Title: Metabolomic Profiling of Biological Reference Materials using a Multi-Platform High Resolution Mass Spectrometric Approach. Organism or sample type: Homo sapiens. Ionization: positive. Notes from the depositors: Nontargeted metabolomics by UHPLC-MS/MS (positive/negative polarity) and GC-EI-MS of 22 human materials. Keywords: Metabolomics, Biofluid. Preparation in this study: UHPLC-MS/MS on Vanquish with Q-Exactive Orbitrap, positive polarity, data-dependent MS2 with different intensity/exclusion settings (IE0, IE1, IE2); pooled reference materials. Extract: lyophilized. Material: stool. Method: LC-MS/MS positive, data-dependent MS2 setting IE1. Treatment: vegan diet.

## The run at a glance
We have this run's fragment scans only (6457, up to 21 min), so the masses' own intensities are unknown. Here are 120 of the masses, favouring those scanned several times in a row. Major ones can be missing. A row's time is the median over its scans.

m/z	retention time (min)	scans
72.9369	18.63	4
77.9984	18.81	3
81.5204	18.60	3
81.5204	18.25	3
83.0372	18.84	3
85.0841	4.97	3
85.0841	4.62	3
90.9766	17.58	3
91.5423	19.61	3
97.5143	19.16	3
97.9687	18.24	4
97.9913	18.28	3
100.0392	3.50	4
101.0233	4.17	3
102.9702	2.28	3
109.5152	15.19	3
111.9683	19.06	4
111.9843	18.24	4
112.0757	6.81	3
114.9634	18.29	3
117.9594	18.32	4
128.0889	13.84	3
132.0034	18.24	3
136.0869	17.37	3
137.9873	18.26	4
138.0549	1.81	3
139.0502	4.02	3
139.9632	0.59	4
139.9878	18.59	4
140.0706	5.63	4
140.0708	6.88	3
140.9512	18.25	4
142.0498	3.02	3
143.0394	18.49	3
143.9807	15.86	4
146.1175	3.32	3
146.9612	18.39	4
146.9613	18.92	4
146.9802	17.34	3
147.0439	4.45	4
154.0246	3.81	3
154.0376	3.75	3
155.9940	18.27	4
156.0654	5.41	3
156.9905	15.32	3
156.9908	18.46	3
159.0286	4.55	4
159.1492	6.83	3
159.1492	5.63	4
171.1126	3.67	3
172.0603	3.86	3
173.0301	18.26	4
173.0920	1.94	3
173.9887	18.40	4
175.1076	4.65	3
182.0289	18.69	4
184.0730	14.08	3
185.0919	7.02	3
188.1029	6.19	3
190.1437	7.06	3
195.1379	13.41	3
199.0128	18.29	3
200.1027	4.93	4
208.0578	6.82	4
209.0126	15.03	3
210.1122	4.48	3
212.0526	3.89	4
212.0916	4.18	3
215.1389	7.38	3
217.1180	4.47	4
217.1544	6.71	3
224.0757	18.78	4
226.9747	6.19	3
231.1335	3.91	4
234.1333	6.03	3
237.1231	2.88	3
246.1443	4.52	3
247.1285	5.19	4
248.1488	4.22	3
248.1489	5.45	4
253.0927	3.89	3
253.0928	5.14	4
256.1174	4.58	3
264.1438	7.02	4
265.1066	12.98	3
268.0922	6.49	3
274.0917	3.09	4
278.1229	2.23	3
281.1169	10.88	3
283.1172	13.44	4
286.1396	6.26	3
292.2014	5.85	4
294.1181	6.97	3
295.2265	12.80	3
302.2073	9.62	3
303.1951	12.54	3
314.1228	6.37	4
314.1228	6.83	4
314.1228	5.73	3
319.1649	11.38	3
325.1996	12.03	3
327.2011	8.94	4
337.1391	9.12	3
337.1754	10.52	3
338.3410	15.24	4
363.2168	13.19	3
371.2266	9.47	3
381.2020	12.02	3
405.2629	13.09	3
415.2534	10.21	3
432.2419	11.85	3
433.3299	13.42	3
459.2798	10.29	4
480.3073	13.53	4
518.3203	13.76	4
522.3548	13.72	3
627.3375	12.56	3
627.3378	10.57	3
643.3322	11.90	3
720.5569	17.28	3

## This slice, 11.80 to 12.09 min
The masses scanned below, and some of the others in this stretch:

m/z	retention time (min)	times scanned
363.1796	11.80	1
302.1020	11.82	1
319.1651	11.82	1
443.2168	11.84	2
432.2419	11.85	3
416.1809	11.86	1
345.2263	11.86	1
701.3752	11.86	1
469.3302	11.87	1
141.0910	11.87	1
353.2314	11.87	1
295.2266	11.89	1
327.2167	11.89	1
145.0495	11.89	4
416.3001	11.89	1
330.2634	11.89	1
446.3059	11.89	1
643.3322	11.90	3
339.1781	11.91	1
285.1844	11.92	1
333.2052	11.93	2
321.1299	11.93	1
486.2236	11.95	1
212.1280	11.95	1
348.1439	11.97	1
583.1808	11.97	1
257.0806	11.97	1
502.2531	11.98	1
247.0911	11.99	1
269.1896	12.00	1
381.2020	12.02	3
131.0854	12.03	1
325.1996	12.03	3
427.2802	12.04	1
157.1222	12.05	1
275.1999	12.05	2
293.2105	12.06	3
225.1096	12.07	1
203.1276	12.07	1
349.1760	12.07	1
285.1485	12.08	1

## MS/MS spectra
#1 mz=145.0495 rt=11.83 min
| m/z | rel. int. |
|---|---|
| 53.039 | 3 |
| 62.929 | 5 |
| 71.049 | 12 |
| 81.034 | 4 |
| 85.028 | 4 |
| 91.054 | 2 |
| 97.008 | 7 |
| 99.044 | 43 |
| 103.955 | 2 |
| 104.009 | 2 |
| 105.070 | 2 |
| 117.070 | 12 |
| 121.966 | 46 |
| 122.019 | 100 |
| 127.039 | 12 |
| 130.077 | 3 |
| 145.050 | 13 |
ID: Ion formula C6H9O4+; adduct and structure open. Much of the strong signal is not assigned to this ion.

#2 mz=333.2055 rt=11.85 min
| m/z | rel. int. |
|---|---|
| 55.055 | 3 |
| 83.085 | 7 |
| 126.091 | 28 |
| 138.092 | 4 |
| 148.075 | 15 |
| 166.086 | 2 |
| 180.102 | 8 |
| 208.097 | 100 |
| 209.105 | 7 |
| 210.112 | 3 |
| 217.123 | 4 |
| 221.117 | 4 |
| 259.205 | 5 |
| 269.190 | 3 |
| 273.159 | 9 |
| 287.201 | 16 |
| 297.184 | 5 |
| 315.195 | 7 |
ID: Likely formula C20H28O4 ([M+H]+, ion C20H29O4+). Much of the strong signal is not assigned to this ion.

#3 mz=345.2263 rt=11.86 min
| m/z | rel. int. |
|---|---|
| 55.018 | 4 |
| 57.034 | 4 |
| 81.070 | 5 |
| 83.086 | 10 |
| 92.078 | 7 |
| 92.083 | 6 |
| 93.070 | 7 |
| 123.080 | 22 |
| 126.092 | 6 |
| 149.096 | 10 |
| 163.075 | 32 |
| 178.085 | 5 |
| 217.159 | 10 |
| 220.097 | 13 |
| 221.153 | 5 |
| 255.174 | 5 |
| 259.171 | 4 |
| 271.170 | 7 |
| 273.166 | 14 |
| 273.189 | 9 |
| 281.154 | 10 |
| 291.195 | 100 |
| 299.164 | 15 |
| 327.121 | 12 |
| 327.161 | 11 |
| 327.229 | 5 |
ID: Best ion formula, uncertain: C18H33O6+. Estimated probability 0.64.
Candidates for C18H32O6 [M+H]+, with the chance of each: delta14-9-PhytoF, CCC(O)C=CC(O)C1CC(O)C(CCCCCCCC(=O)O)O1: 22% | delta14-10-PhytoF, CCC(O)C=CC1OC(C(O)CCCCCCCC(=O)O)CC1O: 7% | other: 71%
Peaks: 55.018 C3H3O+ | 57.034 C3H5O+ | 81.070 C6H9+ | 83.086 C6H11+ | 93.070 C7H9+ | 123.080 C8H11O+ | 149.096 C10H13O+ | 163.075 C10H11O2+ | 217.159 C15H21O+ | 255.174 C18H23O+ | 291.195 C18H27O3+ (3 H2O lost)

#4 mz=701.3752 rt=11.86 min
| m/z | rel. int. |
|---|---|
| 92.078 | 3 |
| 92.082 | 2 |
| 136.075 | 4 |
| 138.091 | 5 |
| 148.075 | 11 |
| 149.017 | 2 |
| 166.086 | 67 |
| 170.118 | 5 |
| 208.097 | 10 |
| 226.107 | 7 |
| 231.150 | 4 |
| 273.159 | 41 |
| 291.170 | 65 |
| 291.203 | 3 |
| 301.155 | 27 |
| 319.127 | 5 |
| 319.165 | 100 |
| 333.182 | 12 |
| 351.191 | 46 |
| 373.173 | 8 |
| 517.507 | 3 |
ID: Low-mass fragments fit 170.118 C9H16NO2+. Formula candidates: C36H53N4O10+, score 0.09.

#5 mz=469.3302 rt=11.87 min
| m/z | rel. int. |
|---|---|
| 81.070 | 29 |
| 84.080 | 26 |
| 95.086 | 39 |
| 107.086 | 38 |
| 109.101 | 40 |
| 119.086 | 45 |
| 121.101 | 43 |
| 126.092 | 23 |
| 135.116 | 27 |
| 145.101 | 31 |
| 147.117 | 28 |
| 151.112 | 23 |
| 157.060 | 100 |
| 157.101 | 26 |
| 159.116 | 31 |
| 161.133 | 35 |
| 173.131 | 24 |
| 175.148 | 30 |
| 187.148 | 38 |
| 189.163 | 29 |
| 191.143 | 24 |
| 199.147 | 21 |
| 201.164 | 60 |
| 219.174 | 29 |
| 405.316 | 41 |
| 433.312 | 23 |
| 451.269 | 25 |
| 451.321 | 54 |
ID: Mass differences fit H2O to 451.321. Low-mass fragments fit 161.133 C12H17+, 159.116 C12H15+, 157.101 C12H13+, 157.060 C6H9N2O3+, 151.112 C10H15O+, 147.117 C11H15+, 145.101 C11H13+, 135.116 C10H15+, 126.092 C7H12NO+, 121.101 C9H13+, 119.086 C9H11+, 109.101 C8H13+, 107.086 C8H11+, 95.086 C7H11+, 84.080 C5H10N+, 81.070 C6H9+. Often a marker: 84.080 (lysine or pipecolate immonium); isomers are possible.

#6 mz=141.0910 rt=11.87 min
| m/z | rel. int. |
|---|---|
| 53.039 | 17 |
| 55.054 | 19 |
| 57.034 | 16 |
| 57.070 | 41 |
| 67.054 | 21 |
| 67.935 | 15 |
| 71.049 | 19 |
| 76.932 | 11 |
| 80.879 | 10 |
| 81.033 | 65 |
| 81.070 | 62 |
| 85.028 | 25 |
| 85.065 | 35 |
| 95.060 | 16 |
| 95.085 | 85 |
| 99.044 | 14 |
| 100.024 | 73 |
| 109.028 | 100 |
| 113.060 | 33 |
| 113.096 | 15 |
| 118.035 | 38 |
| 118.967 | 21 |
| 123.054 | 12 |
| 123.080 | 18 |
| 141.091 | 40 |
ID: Ion formula C8H13O2+; adduct and structure open. Estimated probability 0.99.
Candidates for C8H12O2 [M+H]+, with the chance of each: 5-(2-methylpropyl)-3H-furan-2-one, CC(C)CC1=CCC(=O)O1: 11% | 5-butylfuran-3-one, CCCCC1=CC(=O)CO1: 9% | 5-butyl-3H-furan-2-one, CCCCC1=CCC(=O)O1: 7% | other: 73%
Peaks: 53.039 C4H5+ (C4H8O2 lost) | 55.054 C4H7+ (C4H6O2 lost) | 57.034 C3H5O+ (C5H8O lost) | 57.070 C4H9+ (C4H4O2 lost) | 67.054 C5H7+ (C3H6O2 lost) | 71.049 C4H7O+ (C4H6O lost) | 81.033 C5H5O+ (C3H8O lost) | 81.070 C6H9+ (C2H4O2 lost) | 85.028 C4H5O2+ (C4H8 lost) | 85.065 C5H9O+ (C3H4O lost) | 95.085 C7H11+ (CH2O2 lost) | 99.044 C5H7O2+ (C3H6 lost) | 113.060 C6H9O2+ (C2H4 lost) | 113.096 C7H13O+ (CO lost) | 123.080 C8H11O+ (H2O lost) | 141.091 C8H13O2+ precursor

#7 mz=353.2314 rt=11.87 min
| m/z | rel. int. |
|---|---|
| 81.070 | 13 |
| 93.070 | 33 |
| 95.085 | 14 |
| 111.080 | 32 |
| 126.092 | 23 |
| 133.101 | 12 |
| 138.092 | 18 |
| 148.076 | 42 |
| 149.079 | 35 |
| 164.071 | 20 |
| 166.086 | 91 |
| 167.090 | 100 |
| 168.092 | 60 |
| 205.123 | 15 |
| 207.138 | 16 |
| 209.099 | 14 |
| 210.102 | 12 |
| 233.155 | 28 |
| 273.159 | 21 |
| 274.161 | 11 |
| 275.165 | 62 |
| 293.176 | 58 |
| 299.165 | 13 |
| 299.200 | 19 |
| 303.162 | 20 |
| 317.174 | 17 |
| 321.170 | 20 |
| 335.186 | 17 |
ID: Mass differences fit 3 H2O to 299.200. Low-mass fragments fit 138.092 C8H12NO+, 133.101 C10H13+, 126.092 C7H12NO+, 111.080 C7H11O+, 95.085 C7H11+, 93.070 C7H9+, 81.070 C6H9+.

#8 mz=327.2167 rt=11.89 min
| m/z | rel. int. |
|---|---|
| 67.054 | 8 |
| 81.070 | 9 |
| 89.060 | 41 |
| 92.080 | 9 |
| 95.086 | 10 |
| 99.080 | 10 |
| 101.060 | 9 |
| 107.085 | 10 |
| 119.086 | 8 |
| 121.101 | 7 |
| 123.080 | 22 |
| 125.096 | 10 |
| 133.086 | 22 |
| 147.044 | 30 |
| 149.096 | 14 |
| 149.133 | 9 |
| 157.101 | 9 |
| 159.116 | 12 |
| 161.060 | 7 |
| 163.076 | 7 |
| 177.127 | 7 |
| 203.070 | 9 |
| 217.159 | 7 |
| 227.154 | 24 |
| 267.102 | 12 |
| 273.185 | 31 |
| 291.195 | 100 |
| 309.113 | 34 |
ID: Mass differences fit 2 H2O to 291.195, 3 H2O to 273.185. Low-mass fragments fit 149.133 C11H17+, 149.096 C10H13O+, 133.086 C6H13O3+, 125.096 C8H13O+, 123.080 C8H11O+, 121.101 C9H13+, 119.086 C9H11+, 107.085 C8H11+, 101.060 C5H9O2+, 99.080 C6H11O+, 95.086 C7H11+, 89.060 C4H9O2+, 81.070 C6H9+, 67.054 C5H7+. Often a marker: 133.086 (polyethylene glycol unit), 89.060 (polyethylene glycol unit); isomers are possible.

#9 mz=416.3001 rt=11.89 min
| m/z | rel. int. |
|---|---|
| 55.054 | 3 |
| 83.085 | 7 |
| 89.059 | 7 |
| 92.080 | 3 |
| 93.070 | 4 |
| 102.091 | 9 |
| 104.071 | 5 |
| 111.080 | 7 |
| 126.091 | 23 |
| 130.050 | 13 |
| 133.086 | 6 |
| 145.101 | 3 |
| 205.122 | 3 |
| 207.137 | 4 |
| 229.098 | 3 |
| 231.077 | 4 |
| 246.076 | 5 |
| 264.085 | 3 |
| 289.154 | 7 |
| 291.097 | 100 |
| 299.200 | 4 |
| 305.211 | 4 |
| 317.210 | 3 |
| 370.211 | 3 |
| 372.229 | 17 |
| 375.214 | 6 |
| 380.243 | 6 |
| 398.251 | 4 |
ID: Low-mass fragments fit 133.086 C6H13O3+, 130.050 C5H8NO3+, 126.091 C7H12NO+, 111.080 C7H11O+, 102.091 C5H12NO+, 89.059 C4H9O2+, 83.085 C6H11+.

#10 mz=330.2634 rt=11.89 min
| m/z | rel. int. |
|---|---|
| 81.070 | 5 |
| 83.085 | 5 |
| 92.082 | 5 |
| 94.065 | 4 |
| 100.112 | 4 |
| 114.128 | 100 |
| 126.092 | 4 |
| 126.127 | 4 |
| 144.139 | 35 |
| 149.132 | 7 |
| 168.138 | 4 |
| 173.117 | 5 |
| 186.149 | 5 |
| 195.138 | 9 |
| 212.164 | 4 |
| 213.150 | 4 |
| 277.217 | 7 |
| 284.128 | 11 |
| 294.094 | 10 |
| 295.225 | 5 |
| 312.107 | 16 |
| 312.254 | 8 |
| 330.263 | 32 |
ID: Ion formula C18H36NO4+; adduct and structure open. Estimated probability 0.99.
Peaks: 81.070 C6H9+ | 83.085 C6H11+ | 100.112 C6H14N+ | 114.128 C7H16N+ | 126.127 C8H16N+ | 144.139 C8H18NO+ (C10H18O3 lost) | 149.132 C11H17+ | 168.138 C10H18NO+ (C8H18O3 lost) | 173.117 C9H17O3+ (C9H19NO lost) | 186.149 C10H20NO2+ (C8H16O2 lost) | 212.164 C12H22NO2+ (C6H14O2 lost) | 277.217 C18H29O2+ (2 H2O + NH3 lost) | 312.254 C18H34NO3+ (H2O lost) | 330.263 C18H36NO4+ precursor

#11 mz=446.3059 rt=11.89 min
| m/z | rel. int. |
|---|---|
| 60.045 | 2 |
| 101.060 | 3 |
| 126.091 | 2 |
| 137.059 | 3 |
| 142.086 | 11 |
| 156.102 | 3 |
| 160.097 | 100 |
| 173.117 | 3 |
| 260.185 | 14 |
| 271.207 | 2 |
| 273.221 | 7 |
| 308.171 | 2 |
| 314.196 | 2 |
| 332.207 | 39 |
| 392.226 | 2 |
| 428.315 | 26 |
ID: Low-mass fragments fit 160.097 C7H14NO3+, 142.086 C7H12NO2+.

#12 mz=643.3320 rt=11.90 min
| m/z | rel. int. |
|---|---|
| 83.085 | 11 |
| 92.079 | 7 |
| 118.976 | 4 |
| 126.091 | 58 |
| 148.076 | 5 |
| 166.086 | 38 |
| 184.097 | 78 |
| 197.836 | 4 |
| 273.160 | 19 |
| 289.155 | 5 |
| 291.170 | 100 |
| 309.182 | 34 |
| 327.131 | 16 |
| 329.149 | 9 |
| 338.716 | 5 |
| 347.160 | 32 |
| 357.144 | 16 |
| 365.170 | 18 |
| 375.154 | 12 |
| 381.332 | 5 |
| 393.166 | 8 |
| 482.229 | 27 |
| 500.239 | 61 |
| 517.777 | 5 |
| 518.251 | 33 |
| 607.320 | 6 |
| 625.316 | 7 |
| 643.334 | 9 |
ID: Low-mass fragments fit 126.091 C7H12NO+, 83.085 C6H11+.

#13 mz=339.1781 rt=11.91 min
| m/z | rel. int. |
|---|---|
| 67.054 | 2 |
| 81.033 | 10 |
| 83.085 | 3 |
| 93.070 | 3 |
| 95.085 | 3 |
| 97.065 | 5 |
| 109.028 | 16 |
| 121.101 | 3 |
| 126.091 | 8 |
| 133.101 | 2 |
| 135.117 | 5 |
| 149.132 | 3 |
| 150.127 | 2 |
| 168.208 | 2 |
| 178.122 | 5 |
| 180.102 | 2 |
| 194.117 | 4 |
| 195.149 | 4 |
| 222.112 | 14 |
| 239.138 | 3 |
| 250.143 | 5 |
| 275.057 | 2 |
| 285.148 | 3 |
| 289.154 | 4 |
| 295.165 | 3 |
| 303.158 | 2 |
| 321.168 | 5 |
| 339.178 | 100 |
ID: Mass differences fit H2O to 321.168, 2 H2O to 303.158. Low-mass fragments fit 150.127 C10H16N+, 149.132 C11H17+, 135.117 C10H15+, 133.101 C10H13+, 126.091 C7H12NO+, 121.101 C9H13+, 109.028 C6H5O2+, 97.065 C6H9O+, 95.085 C7H11+, 93.070 C7H9+, 83.085 C6H11+, 81.033 C5H5O+, 67.054 C5H7+. Formula candidates: C12H28N4O5P+, score 0.31.

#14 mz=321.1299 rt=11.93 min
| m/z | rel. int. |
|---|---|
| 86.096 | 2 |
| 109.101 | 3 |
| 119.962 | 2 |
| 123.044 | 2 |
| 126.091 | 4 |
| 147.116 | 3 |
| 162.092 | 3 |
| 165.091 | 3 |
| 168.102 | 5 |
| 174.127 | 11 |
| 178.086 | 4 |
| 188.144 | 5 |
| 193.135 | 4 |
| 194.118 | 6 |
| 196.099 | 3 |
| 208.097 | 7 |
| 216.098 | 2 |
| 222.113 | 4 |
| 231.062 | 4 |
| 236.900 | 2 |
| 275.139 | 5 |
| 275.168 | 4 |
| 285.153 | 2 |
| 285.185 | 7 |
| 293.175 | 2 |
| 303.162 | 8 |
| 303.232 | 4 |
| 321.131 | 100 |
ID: Mass differences fit HCl to 285.153. Low-mass fragments fit 126.091 C7H12NO+, 123.044 C7H7O2+, 109.101 C8H13+, 86.096 C5H12N+. Often a marker: 86.096 (leucine or isoleucine immonium); isomers are possible.

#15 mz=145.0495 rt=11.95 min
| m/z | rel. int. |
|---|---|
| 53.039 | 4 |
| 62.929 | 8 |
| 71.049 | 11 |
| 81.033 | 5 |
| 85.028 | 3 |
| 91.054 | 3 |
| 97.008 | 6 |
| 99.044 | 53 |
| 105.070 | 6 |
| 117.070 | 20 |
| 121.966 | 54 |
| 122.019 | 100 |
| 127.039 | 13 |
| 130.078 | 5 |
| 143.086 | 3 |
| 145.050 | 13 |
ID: Ion formula C6H9O4+; adduct and structure open.

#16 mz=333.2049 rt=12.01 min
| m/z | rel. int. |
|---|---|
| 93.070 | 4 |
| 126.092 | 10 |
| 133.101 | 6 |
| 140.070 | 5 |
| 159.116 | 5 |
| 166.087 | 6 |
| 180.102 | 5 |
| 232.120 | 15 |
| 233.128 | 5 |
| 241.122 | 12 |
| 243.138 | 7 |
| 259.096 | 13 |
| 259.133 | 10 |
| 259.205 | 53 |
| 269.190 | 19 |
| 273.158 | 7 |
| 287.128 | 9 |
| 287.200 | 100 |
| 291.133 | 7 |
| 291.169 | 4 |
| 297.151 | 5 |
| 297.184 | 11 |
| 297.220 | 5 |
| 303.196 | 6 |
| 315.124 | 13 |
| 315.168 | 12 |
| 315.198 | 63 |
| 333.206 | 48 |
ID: Best ion formula, uncertain: C20H29O4+. Estimated probability 0.89.
Peaks: 93.070 C7H9+ | 133.101 C10H13+ | 159.116 C12H15+ (C8H14O4 lost) | 243.138 C16H19O2+ (C4H10O2 lost) | 259.133 C16H19O3+ (C4H10O lost) | 259.205 C18H27O+ (C2H2O3 lost) | 269.190 C19H25O+ (CH2O2 + H2O lost) | 287.200 C19H27O2+ (CH2O2 lost) | 297.184 C20H25O2+ (2 H2O lost) | 303.196 C19H27O3+ (CH2O lost) | 333.206 C20H29O4+ precursor

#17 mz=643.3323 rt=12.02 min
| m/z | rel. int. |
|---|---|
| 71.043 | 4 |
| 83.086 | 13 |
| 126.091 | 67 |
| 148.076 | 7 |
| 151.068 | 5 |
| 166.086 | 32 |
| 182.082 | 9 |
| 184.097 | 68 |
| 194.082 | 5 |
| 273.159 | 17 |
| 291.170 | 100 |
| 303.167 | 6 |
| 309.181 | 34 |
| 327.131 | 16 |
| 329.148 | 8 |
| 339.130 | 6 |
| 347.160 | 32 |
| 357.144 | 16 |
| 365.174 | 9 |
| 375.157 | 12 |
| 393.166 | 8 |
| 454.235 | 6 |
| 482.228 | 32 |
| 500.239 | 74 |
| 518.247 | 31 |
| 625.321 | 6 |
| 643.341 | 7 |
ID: Low-mass fragments fit 126.091 C7H12NO+, 83.086 C6H11+.

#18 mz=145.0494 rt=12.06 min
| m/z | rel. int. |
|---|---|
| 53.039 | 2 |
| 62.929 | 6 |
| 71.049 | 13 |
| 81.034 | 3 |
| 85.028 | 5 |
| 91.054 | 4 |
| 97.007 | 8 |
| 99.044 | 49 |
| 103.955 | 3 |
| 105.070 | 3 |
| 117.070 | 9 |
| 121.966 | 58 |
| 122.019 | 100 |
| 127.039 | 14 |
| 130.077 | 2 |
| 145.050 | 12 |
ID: Ion formula C6H9O4+; adduct and structure open.

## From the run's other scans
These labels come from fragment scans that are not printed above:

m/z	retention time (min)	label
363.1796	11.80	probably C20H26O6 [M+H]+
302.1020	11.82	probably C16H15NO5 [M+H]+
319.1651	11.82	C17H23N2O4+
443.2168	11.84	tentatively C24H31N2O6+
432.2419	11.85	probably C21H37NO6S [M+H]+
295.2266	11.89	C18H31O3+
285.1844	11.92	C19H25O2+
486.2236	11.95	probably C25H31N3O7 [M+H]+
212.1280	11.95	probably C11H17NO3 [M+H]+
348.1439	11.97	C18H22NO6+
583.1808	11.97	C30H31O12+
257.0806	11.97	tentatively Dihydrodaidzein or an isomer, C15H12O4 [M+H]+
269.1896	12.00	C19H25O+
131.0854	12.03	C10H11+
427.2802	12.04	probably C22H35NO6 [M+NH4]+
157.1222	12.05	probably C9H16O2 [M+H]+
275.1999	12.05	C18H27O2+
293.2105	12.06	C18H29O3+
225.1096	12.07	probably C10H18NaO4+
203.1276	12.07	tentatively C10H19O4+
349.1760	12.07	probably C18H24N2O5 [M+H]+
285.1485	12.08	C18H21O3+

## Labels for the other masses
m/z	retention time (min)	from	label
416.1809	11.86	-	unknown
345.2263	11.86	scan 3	tentatively C18H33O6+
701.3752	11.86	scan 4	unknown
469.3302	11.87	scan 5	unknown
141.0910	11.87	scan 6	C8H13O2+
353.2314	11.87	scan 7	unknown
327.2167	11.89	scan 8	unknown
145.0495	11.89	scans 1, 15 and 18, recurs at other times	probably C6H9O4+ (the spectrum may be mixed) (perhaps background, or a peak's tail)
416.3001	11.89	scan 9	unknown
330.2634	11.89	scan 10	C18H36NO4+
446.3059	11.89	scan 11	unknown
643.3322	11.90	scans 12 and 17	unknown
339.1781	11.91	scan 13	unknown
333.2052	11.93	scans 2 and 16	probably C20H28O4 [M+H]+ (the spectrum may be mixed)
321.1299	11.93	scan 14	unknown
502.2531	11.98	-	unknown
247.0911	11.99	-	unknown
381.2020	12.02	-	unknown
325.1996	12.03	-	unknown